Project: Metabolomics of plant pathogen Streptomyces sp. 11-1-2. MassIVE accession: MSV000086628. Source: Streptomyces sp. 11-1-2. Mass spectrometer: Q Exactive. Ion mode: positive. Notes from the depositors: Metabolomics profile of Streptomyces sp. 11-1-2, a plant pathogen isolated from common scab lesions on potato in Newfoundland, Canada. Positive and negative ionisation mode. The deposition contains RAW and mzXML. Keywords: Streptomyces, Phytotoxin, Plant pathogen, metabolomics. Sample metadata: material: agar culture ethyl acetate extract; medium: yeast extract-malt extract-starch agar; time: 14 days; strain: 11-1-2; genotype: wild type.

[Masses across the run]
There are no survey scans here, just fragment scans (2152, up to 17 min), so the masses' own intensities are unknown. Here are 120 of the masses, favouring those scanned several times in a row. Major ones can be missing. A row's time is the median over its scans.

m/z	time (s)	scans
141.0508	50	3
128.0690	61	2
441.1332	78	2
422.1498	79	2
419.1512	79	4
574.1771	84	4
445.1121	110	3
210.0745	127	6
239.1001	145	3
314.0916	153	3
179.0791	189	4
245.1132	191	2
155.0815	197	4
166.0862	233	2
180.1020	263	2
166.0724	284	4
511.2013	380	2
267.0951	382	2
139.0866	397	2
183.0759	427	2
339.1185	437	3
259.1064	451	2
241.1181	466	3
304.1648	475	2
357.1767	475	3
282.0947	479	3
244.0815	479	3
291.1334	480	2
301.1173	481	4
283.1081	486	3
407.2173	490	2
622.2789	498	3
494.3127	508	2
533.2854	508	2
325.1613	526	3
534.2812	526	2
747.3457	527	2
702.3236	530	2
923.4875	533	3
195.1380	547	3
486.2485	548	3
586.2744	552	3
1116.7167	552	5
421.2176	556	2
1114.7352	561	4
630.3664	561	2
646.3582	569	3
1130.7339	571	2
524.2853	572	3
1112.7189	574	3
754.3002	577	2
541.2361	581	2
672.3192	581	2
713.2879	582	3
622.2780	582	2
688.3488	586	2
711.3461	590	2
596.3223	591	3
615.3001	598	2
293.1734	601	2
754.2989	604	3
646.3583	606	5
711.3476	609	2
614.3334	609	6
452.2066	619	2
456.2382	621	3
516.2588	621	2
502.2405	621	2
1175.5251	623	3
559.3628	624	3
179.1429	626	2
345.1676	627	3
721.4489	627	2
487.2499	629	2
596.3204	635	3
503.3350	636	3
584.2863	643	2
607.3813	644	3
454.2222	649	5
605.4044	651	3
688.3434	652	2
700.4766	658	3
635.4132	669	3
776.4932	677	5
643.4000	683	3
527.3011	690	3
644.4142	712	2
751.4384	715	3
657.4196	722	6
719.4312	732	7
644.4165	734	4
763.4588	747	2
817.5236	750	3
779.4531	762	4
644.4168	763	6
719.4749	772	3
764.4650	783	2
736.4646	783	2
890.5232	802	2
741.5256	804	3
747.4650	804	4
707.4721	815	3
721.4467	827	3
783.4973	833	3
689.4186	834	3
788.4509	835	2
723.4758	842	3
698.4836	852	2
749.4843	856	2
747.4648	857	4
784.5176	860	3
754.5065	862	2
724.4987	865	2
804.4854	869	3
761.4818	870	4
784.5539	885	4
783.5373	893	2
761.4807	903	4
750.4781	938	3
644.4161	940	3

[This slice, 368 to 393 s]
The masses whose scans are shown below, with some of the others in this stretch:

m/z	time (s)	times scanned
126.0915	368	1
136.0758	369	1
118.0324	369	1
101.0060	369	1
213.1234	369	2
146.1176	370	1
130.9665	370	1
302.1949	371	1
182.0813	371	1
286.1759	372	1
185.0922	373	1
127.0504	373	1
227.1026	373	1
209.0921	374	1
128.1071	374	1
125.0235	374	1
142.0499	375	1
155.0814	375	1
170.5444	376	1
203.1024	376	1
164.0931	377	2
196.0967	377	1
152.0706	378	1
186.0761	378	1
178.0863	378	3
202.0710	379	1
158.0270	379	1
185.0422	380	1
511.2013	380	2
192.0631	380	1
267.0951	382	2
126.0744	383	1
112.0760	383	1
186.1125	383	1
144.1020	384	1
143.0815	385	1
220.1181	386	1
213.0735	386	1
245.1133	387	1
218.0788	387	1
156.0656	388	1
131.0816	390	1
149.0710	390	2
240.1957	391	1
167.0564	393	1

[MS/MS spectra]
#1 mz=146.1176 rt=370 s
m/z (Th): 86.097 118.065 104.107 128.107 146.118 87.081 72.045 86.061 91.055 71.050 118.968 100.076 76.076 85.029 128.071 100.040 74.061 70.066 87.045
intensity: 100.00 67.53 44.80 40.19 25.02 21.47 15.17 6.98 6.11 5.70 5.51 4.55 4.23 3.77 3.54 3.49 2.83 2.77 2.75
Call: Composition C7H16NO2+; not identified further. Confidence 1.00.
Fragment ions: m/z 146.118 C7H16NO2+ (precursor); m/z 128.107 C7H14NO+ (loss of H2O); m/z 104.107 C5H14NO+ (loss of C2H2O); m/z 100.076 C5H10NO+ (loss of C2H6O); m/z 87.081 C5H11O+ (loss of C2H5NO); m/z 86.097 C5H12N+ (loss of C2H4O2); m/z 86.061 C4H8NO+ (loss of C3H8O); m/z 76.076 C3H10NO+ (loss of C4H6O); m/z 72.045 C3H6NO+ (loss of C4H10O); m/z 71.050 C4H7O+ (loss of C3H9NO)

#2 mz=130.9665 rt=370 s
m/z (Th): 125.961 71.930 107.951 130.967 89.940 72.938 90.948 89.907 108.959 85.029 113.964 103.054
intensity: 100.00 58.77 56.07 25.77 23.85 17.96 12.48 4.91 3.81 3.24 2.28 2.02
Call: Reads as inorganic or metal-containing ion. Confidence 0.80.

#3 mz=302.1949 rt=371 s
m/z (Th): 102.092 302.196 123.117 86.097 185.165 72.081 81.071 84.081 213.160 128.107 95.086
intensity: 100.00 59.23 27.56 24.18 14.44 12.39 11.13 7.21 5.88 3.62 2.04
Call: Ion C15H28NO5+, likely [M+H]+ of C15H27NO5; structure open. Confidence 0.70.
Candidates for C15H27NO5 [M+H]+, with the chance of each: CC1(C)CC(OC(=O)CCC(=O)O)CC(C)(C)N1CCO: 18%; CCON1C(C)(C)CC(OC(=O)CCC(=O)O)CC1(C)C: 5%; something else: 77%
Fragment ions: m/z 302.196 C15H28NO5+ (precursor); m/z 123.117 C9H15+; m/z 102.092 C5H12NO+; m/z 86.097 C5H12N+; m/z 84.081 C5H10N+; m/z 81.071 C6H9+; m/z 72.081 C4H10N+

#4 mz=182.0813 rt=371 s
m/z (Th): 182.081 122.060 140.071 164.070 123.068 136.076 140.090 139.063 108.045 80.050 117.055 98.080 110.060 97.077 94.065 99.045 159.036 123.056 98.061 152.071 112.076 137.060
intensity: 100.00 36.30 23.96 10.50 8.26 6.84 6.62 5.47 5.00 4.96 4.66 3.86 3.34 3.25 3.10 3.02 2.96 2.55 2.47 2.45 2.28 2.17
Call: Ion C9H12NO3+, likely [M+H]+ of C9H11NO3; structure open. Confidence 0.72.
Fragment ions: m/z 182.081 C9H12NO3+ (precursor); m/z 164.070 C9H10NO2+ (loss of H2O); m/z 152.071 C8H10NO2+ (loss of CH2O); m/z 140.071 C7H10NO2+ (loss of C2H2O); m/z 139.063 C7H9NO2+•; m/z 137.060 C8H9O2+ (loss of CH3NO); m/z 136.076 C8H10NO+ (loss of CH2O2); m/z 123.068 C7H9NO+•; m/z 122.060 C7H8NO+ (loss of C2H4O2); m/z 117.055 C5H9O3+ (loss of C4H3N); m/z 112.076 C6H10NO+ (loss of C3H2O2); m/z 110.060 C6H8NO+ (loss of C3H4O2); m/z 108.045 C6H6NO+ (loss of C3H6O2); m/z 99.045 C5H7O2+ (loss of C4H5NO); m/z 98.061 C5H8NO+ (loss of C4H4O2); m/z 94.065 C6H8N+ (loss of C3H4O3); m/z 80.050 C5H6N+

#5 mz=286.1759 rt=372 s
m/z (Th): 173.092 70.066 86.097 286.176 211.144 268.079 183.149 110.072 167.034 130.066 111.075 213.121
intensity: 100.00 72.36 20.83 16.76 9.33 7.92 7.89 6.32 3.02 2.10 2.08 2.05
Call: [M+H]+ of C13H23N3O4; a weak lead is Ile-Pro-Gly, CCC(C)C(N)C(=O)N1CCCC1C(=O)NCC(=O)O or something close to it. Confidence 0.51. Likely class: Carboxylic acids and derivatives.
Fragment ions: m/z 286.176 C13H24N3O4+ (precursor); m/z 211.144 C11H19N2O2+ (loss of C2H5NO2); m/z 183.149 C10H19N2O+; m/z 173.092 C7H13N2O3+; m/z 110.072 C5H8N3+; m/z 86.097 C5H12N+; m/z 70.066 C4H8N+

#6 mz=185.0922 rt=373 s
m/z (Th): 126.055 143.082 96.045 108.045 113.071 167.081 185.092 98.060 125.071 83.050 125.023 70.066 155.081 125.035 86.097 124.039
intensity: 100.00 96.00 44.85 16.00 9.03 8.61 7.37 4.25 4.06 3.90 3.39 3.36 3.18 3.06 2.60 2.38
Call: Composition C8H13N2O3+; not identified further. Confidence 0.99.
Fragment ions: m/z 185.092 C8H13N2O3+ (precursor); m/z 167.081 C8H11N2O2+ (loss of H2O); m/z 143.082 C6H11N2O2+ (loss of C2H2O); m/z 126.055 C6H8NO2+ (loss of C2H5NO); m/z 125.071 C6H9N2O+ (loss of C2H4O2); m/z 113.071 C5H9N2O+ (loss of C3H4O2); m/z 108.045 C6H6NO+ (loss of C2H7NO2); m/z 98.060 C5H8NO+ (loss of C3H5NO2); m/z 96.045 C5H6NO+ (loss of C3H7NO2)

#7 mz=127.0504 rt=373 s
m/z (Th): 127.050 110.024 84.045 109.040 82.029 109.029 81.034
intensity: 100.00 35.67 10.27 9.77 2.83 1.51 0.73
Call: Likely Thymine, Cc1cnc(O)nc1O (C5H6N2O2, [M+H]+). Confidence 0.75. Likely class: Diazines.
Candidates for C5H6N2O2 [M+H]+, with the chance of each: Thymine, Cc1cnc(O)nc1O: 75%; something else: 25%
Fragment ions: m/z 127.050 C5H7N2O2+ (precursor); m/z 110.024 C5H4NO2+ (loss of NH3); m/z 109.040 C5H5N2O+ (loss of H2O); m/z 84.045 C4H6NO+ (loss of HNCO); m/z 82.029 C4H4NO+ (loss of CH3NO)

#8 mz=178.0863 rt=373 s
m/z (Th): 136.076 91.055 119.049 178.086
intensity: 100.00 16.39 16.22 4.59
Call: Composition C10H12NO2+; not identified further. Confidence 1.00.
Fragment ions: m/z 178.086 C10H12NO2+ (precursor); m/z 136.076 C8H10NO+ (loss of C2H2O); m/z 119.049 C8H7O+ (loss of C2H5NO); m/z 91.055 C7H7+ (loss of C3H5NO2)

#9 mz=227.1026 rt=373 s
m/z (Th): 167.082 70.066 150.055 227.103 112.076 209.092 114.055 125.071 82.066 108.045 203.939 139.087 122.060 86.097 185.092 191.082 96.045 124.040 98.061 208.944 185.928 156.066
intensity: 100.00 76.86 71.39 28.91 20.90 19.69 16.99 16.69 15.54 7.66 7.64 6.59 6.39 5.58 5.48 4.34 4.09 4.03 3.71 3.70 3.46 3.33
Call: Composition C10H15N2O4+; not identified further. Confidence 0.99.
Fragment ions: m/z 227.103 C10H15N2O4+ (precursor); m/z 209.092 C10H13N2O3+ (loss of H2O); m/z 191.082 C10H11N2O2+ (loss of 2 H2O); m/z 185.092 C8H13N2O3+ (loss of C2H2O); m/z 167.082 C8H11N2O2+ (loss of C2H4O2); m/z 150.055 C8H8NO2+ (loss of C2H7NO2); m/z 139.087 C7H11N2O+ (loss of C3H4O3); m/z 125.071 C6H9N2O+; m/z 124.040 C6H6NO2+; m/z 122.060 C7H8NO+; m/z 114.055 C5H8NO2+; m/z 112.076 C6H10NO+; m/z 108.045 C6H6NO+; m/z 96.045 C5H6NO+; m/z 86.097 C5H12N+; m/z 82.066 C5H8N+; m/z 70.066 C4H8N+

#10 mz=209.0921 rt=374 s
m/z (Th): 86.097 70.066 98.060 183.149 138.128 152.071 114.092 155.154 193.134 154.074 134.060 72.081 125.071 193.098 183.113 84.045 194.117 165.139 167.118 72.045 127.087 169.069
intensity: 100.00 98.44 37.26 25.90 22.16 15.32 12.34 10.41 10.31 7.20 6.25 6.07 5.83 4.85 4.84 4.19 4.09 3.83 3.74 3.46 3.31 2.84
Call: Best ion formula, uncertain: C10H13N2O3+.

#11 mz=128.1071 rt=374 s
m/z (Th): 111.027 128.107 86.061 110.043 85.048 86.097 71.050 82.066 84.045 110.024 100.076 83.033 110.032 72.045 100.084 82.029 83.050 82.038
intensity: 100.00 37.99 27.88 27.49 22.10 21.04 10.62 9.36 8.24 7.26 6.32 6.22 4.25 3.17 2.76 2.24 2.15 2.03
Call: Composition C7H14NO+; not identified further. A better scan would help confirm this.

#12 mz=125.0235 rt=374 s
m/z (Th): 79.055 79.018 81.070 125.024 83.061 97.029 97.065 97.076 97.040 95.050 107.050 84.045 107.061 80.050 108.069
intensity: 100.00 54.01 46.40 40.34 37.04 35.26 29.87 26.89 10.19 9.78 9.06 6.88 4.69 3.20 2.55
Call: Best ion formula, uncertain: C6H5O3+. This ion alone may not settle the call.

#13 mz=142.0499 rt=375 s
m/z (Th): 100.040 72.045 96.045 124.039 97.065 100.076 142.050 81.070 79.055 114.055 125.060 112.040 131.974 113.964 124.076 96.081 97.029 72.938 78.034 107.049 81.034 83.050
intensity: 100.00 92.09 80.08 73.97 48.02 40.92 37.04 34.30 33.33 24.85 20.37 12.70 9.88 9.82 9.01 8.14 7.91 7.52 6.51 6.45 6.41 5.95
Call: Composition C6H8NO3+; not identified further. Confidence 0.98.
Fragment ions: m/z 142.050 C6H8NO3+ (precursor); m/z 124.039 C6H6NO2+ (loss of H2O); m/z 114.055 C5H8NO2+ (loss of CO); m/z 112.040 C5H6NO2+ (loss of CH2O); m/z 100.040 C4H6NO2+ (loss of C2H2O); m/z 97.029 C5H5O2+ (loss of CH3NO); m/z 96.045 C5H6NO+ (loss of CH2O2); m/z 83.050 C5H7O+ (loss of CHNO2); m/z 81.034 C5H5O+ (loss of CH3NO2); m/z 78.034 C5H4N+ (loss of CH2O2 + H2O); m/z 72.045 C3H6NO+ (loss of C3H2O2)

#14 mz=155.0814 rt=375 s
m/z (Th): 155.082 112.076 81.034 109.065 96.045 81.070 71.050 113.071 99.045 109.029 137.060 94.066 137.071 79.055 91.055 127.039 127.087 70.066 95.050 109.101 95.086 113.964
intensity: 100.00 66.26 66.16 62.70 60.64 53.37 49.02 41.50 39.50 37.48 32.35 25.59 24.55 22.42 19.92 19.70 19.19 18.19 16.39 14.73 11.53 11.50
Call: Composition C7H11N2O2+; not identified further. Confidence 1.00.
Fragment ions: m/z 155.082 C7H11N2O2+ (precursor); m/z 137.071 C7H9N2O+ (loss of H2O); m/z 127.087 C6H11N2O+ (loss of CO); m/z 113.071 C5H9N2O+ (loss of C2H2O); m/z 112.076 C6H10NO+ (loss of HNCO); m/z 109.029 C6H5O2+ (loss of CH6N2); m/z 99.045 C5H7O2+ (loss of C2H4N2); m/z 96.045 C5H6NO+ (loss of C2H5NO); m/z 95.050 C6H7O+ (loss of CH4N2O); m/z 94.066 C6H8N+ (loss of CH3NO2); m/z 81.070 C6H9+ (loss of CH2N2O2); m/z 81.034 C5H5O+ (loss of C2H6N2O); m/z 79.055 C6H7+ (loss of CH4N2O2); m/z 71.050 C4H7O+ (loss of C3H4N2O); m/z 70.066 C4H8N+ (loss of C3H3NO2)

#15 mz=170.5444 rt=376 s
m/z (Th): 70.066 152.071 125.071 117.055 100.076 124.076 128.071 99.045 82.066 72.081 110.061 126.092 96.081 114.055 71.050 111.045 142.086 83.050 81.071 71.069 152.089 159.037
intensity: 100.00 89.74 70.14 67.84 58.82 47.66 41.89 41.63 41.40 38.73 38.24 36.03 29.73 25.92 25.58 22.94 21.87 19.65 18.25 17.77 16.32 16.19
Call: No annotation.

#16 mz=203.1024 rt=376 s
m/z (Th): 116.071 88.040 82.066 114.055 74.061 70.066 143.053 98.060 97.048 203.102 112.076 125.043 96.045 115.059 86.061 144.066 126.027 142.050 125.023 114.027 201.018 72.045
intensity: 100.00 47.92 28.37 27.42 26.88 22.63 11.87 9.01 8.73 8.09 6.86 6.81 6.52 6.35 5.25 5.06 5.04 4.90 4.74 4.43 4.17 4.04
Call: Composition C8H15N2O4+; not identified further. Confidence 0.98.
Candidates for C8H14N2O4 [M+H]+, with the chance of each: Ser-Pro, NC(CO)C(=O)N1CCCC1C(=O)O: 20%; something else: 80%
Fragment ions: m/z 203.102 C8H15N2O4+ (precursor); m/z 144.066 C6H10NO3+ (loss of C2H5NO); m/z 142.050 C6H8NO3+ (loss of C2H7NO); m/z 125.023 C6H5O3+; m/z 116.071 C5H10NO2+ (loss of C3H5NO2); m/z 114.055 C5H8NO2+ (loss of C3H7NO2); m/z 112.076 C6H10NO+ (loss of C2H5NO3); m/z 98.060 C5H8NO+; m/z 96.045 C5H6NO+; m/z 88.040 C3H6NO2+; m/z 86.061 C4H8NO+; m/z 82.066 C5H8N+; m/z 74.061 C3H8NO+; m/z 72.045 C3H6NO+; m/z 70.066 C4H8N+

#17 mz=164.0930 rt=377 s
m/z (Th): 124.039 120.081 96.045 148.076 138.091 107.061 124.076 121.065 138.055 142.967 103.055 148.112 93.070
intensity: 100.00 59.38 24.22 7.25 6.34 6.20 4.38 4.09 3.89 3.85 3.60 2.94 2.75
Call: Low-mass fragments fit 120.081 C8H10N+, 107.061 C6H7N2+, 96.045 C5H6NO+. Possible markers: 120.081 (phenylalanine immonium).

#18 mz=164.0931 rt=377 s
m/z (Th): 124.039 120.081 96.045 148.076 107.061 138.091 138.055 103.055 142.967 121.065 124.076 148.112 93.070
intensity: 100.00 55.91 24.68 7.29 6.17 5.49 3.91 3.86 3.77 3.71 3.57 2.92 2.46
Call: Low-mass fragments fit 120.081 C8H10N+, 107.061 C6H7N2+, 96.045 C5H6NO+. Possible markers: 120.081 (phenylalanine immonium).

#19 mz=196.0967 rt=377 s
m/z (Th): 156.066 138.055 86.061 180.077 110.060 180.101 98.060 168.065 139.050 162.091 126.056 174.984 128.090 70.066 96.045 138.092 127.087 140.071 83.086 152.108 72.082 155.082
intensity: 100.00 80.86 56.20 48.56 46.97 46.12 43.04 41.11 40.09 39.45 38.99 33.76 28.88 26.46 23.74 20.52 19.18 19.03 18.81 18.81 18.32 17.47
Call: Composition C10H14NO3+; not identified further. Confidence 0.96.
Fragment ions: m/z 168.065 C8H10NO3+ (loss of C2H4); m/z 156.066 C7H10NO3+ (loss of C3H4); m/z 152.108 C9H14NO+ (loss of CO2); m/z 140.071 C7H10NO2+ (loss of C3H4O); m/z 138.092 C8H12NO+ (loss of C2H2O2); m/z 138.055 C7H8NO2+ (loss of C3H6O); m/z 126.056 C6H8NO2+ (loss of C4H6O); m/z 110.060 C6H8NO+ (loss of C4H6O2); m/z 98.060 C5H8NO+ (loss of C5H6O2); m/z 96.045 C5H6NO+; m/z 86.061 C4H8NO+; m/z 83.086 C6H11+; m/z 72.082 C4H10N+; m/z 70.066 C4H8N+

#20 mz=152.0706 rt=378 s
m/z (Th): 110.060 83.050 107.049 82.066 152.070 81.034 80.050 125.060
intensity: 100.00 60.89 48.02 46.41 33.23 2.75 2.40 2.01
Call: Composition C8H10NO2+; not identified further. Confidence 1.00.
Fragment ions: m/z 152.070 C8H10NO2+ (precursor); m/z 110.060 C6H8NO+ (loss of C2H2O); m/z 107.049 C7H7O+ (loss of CH3NO); m/z 83.050 C5H7O+ (loss of C3H3NO); m/z 82.066 C5H8N+ (loss of C3H2O2)

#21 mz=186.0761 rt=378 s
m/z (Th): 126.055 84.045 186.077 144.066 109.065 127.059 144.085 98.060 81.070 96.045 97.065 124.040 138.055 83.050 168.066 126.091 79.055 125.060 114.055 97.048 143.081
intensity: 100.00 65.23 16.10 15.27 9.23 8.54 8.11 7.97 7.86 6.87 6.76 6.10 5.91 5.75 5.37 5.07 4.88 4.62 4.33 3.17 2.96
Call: Composition C8H12NO4+; not identified further. Confidence 1.00.
Candidates, with the chance of each: CC(=O)NC1C2OCC(O2)C(O)C1O as [M+H-H2O]+: 6%; N-acetylglucosamine, CC(=O)NC1C(O)OC(CO)C(O)C1O as [M+H-2H2O]+: 5%; CC(=O)NC1=CC(O)C(CO)OC1O as [M+H-H2O]+: 3%; something else: 86%
Fragment ions: m/z 186.077 C8H12NO4+ (precursor); m/z 168.066 C8H10NO3+ (loss of H2O); m/z 144.066 C6H10NO3+ (loss of C2H2O); m/z 138.055 C7H8NO2+ (loss of CH4O2); m/z 126.055 C6H8NO2+ (loss of C2H4O2); m/z 125.060 C7H9O2+ (loss of CH3NO2); m/z 124.040 C6H6NO2+ (loss of C2H6O2); m/z 114.055 C5H8NO2+ (loss of C3H4O2); m/z 109.065 C7H9O+ (loss of CH3NO3); m/z 98.060 C5H8NO+ (loss of C3H4O3); m/z 97.065 C6H9O+ (loss of C2H3NO3); m/z 96.045 C5H6NO+ (loss of C3H6O3); m/z 84.045 C4H6NO+; m/z 83.050 C5H7O+; m/z 81.070 C6H9+; m/z 79.055 C6H7+

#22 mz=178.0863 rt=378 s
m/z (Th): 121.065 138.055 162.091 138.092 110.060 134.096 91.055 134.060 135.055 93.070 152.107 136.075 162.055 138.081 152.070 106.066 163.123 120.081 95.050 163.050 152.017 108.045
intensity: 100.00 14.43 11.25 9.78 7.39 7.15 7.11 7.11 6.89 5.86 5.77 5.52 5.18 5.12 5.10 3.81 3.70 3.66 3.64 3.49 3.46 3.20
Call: [M+H-H2O]+ of C10H13NO3; a weak lead is N-Acetyldopamine, CC(=O)NCCc1ccc(O)c(O)c1 or something close to it. Confidence 0.51.
Candidates for C10H13NO3 [M+H-H2O]+, with the chance of each: N-Acetyldopamine, CC(=O)NCCc1ccc(O)c(O)c1: 31%; 2-hydroxy-N-[2-(4-hydroxyphenyl)ethyl]acetamide, O=C(CO)NCCc1ccc(O)cc1 (in silico): 3%; something else: 66%
Fragment ions: m/z 162.055 C9H8NO2+ (loss of CH4); m/z 152.070 C8H10NO2+ (loss of C2H2); m/z 138.055 C7H8NO2+ (loss of C3H4); m/z 136.075 C8H10NO+ (loss of C2H2O); m/z 134.096 C9H12N+ (loss of CO2); m/z 134.060 C8H8NO+ (loss of C2H4O); m/z 121.065 C8H9O+ (loss of C2H3NO); m/z 110.060 C6H8NO+ (loss of C4H4O); m/z 93.070 C7H9+ (loss of C3H3NO2); m/z 91.055 C7H7+ (loss of C3H5NO2)

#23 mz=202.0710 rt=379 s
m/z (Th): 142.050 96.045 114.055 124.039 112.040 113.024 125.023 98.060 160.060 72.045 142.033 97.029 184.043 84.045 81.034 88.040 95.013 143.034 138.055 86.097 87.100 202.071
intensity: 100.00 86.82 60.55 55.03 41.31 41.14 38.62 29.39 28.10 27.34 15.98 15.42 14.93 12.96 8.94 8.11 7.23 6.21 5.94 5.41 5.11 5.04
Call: Composition C8H12NO5+; not identified further. Confidence 1.00.
Candidates, with the chance of each: CC(=O)NC1C(=O)OC(CO)C(O)C1O as [M+H-H2O]+: 15%; CC(=O)NC1=CC(O)C(CO)OC1=O as [M+H]+: 12%; CC(=O)NC1C2OCC(O2)C2OC12O as [M+H]+: 5%; something else: 68%
Fragment ions: m/z 202.071 C8H12NO5+ (precursor); m/z 160.060 C6H10NO4+ (loss of C2H2O); m/z 142.050 C6H8NO3+ (loss of C2H4O2); m/z 138.055 C7H8NO2+ (loss of CH2O2 + H2O); m/z 125.023 C6H5O3+ (loss of C2H7NO2); m/z 124.039 C6H6NO2+ (loss of C2H6O3); m/z 114.055 C5H8NO2+ (loss of C3H4O3); m/z 113.024 C5H5O3+ (loss of C3H7NO2); m/z 112.040 C5H6NO2+ (loss of C3H6O3); m/z 98.060 C5H8NO+; m/z 97.029 C5H5O2+; m/z 96.045 C5H6NO+; m/z 95.013 C5H3O2+; m/z 88.040 C3H6NO2+; m/z 86.097 C5H12N+; m/z 84.045 C4H6NO+; m/z 81.034 C5H5O+; m/z 72.045 C3H6NO+

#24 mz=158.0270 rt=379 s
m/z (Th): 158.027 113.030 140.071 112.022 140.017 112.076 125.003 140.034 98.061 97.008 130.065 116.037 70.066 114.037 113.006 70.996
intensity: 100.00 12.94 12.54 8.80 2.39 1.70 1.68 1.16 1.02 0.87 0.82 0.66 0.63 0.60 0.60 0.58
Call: Tentatively Cc1ncsc1CC(=O)O (C6H7NO2S, [M+H]+). Confidence 0.68.
Candidates for C6H7NO2S [M+H]+, with the chance of each: Cc1ncsc1CC(=O)O: 68%; something else: 32%
Fragment ions: m/z 158.027 C6H8NO2S+ (precursor); m/z 140.017 C6H6NOS+ (loss of H2O); m/z 114.037 C5H8NS+ (loss of CO2); m/z 113.006 C5H5OS+ (loss of CH3NO); m/z 112.022 C5H6NS+ (loss of CH2O2); m/z 98.061 C5H8NO+ (loss of COS); m/z 70.996 C3H3S+ (loss of C3H5NO2); m/z 70.066 C4H8N+ (loss of C2O2S)

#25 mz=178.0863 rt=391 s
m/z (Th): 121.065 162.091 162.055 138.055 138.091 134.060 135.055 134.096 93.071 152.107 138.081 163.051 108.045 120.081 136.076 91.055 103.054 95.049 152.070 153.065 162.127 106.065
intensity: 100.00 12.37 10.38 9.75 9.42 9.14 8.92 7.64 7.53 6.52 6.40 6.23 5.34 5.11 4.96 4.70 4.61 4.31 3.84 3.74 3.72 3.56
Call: [M+H-H2O]+ of C10H13NO3; a weak lead is N-Acetyldopamine, CC(=O)NCCc1ccc(O)c(O)c1 or something close to it. Confidence 0.52.
Candidates for C10H13NO3 [M+H-H2O]+, with the chance of each: N-Acetyldopamine, CC(=O)NCCc1ccc(O)c(O)c1: 31%; 2-hydroxy-N-[2-(4-hydroxyphenyl)ethyl]acetamide, O=C(CO)NCCc1ccc(O)cc1 (in silico): 3%; something else: 66%
Fragment ions: m/z 162.055 C9H8NO2+ (loss of CH4); m/z 138.055 C7H8NO2+ (loss of C3H4); m/z 136.076 C8H10NO+ (loss of C2H2O); m/z 134.096 C9H12N+ (loss of CO2); m/z 134.060 C8H8NO+ (loss of C2H4O); m/z 121.065 C8H9O+ (loss of C2H3NO); m/z 120.081 C8H10N+ (loss of C2H2O2); m/z 108.045 C6H6NO+ (loss of C4H6O); m/z 103.054 C8H7+ (loss of C2H5NO2); m/z 95.049 C6H7O+ (loss of C4H5NO); m/z 93.071 C7H9+ (loss of C3H3NO2); m/z 91.055 C7H7+ (loss of C3H5NO2)

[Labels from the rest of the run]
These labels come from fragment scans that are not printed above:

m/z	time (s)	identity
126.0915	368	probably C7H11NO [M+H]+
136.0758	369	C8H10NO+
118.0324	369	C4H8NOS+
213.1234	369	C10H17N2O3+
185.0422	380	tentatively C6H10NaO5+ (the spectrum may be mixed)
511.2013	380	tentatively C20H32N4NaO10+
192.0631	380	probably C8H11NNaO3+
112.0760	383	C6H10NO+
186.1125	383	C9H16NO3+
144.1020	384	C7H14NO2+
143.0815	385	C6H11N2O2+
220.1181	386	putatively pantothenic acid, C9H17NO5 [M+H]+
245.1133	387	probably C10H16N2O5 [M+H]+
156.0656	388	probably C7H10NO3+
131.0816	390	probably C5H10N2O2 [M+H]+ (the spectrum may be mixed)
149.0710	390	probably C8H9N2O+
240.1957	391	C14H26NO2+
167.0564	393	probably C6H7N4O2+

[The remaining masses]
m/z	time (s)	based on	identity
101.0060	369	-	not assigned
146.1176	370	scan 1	C7H16NO2+
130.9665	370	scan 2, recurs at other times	probably an inorganic or metal-containing ion (perhaps background, or a peak's tail)
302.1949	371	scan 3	probably C15H27NO5 [M+H]+
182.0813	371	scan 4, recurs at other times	probably C9H11NO3 [M+H]+ (perhaps background, or a peak's tail)
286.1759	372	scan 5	tentatively Ile-Pro-Gly or an isomer, C13H23N3O4 [M+H]+
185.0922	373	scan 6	C8H13N2O3+
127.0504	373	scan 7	likely Thymine, C5H6N2O2 [M+H]+
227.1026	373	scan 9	C10H15N2O4+
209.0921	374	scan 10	tentatively C10H13N2O3+
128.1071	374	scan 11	probably C7H14NO+
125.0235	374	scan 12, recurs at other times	tentatively C6H5O3+ (perhaps background, or a peak's tail)
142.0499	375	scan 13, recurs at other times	C6H8NO3+ (perhaps background, or a peak's tail)
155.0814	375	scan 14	C7H11N2O2+
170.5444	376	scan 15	not assigned
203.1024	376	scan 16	C8H15N2O4+
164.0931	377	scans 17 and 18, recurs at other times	not assigned (perhaps background, or a peak's tail)
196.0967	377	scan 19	C10H14NO3+
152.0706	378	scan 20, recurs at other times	C8H10NO2+ (perhaps background, or a peak's tail)
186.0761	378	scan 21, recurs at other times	C8H12NO4+ (perhaps background, or a peak's tail)
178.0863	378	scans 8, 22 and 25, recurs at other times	tentatively N-Acetyldopamine or an isomer, C10H13NO3 [M+H-H2O]+ (perhaps background, or a peak's tail)
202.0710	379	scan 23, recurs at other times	C8H12NO5+ (perhaps background, or a peak's tail)
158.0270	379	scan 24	tentatively Cc1ncsc1CC(=O)O, C6H7NO2S [M+H]+
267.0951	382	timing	probably [M+Na]+ of the molecule that gives 245.1133 (C10H16N2O5)
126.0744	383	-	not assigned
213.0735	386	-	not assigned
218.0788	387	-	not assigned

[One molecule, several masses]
- At 387 s, 2 masses probably come from one molecule, C10H16N2O5: 245.1133 [M+H]+ and 267.0951 [M+Na]+.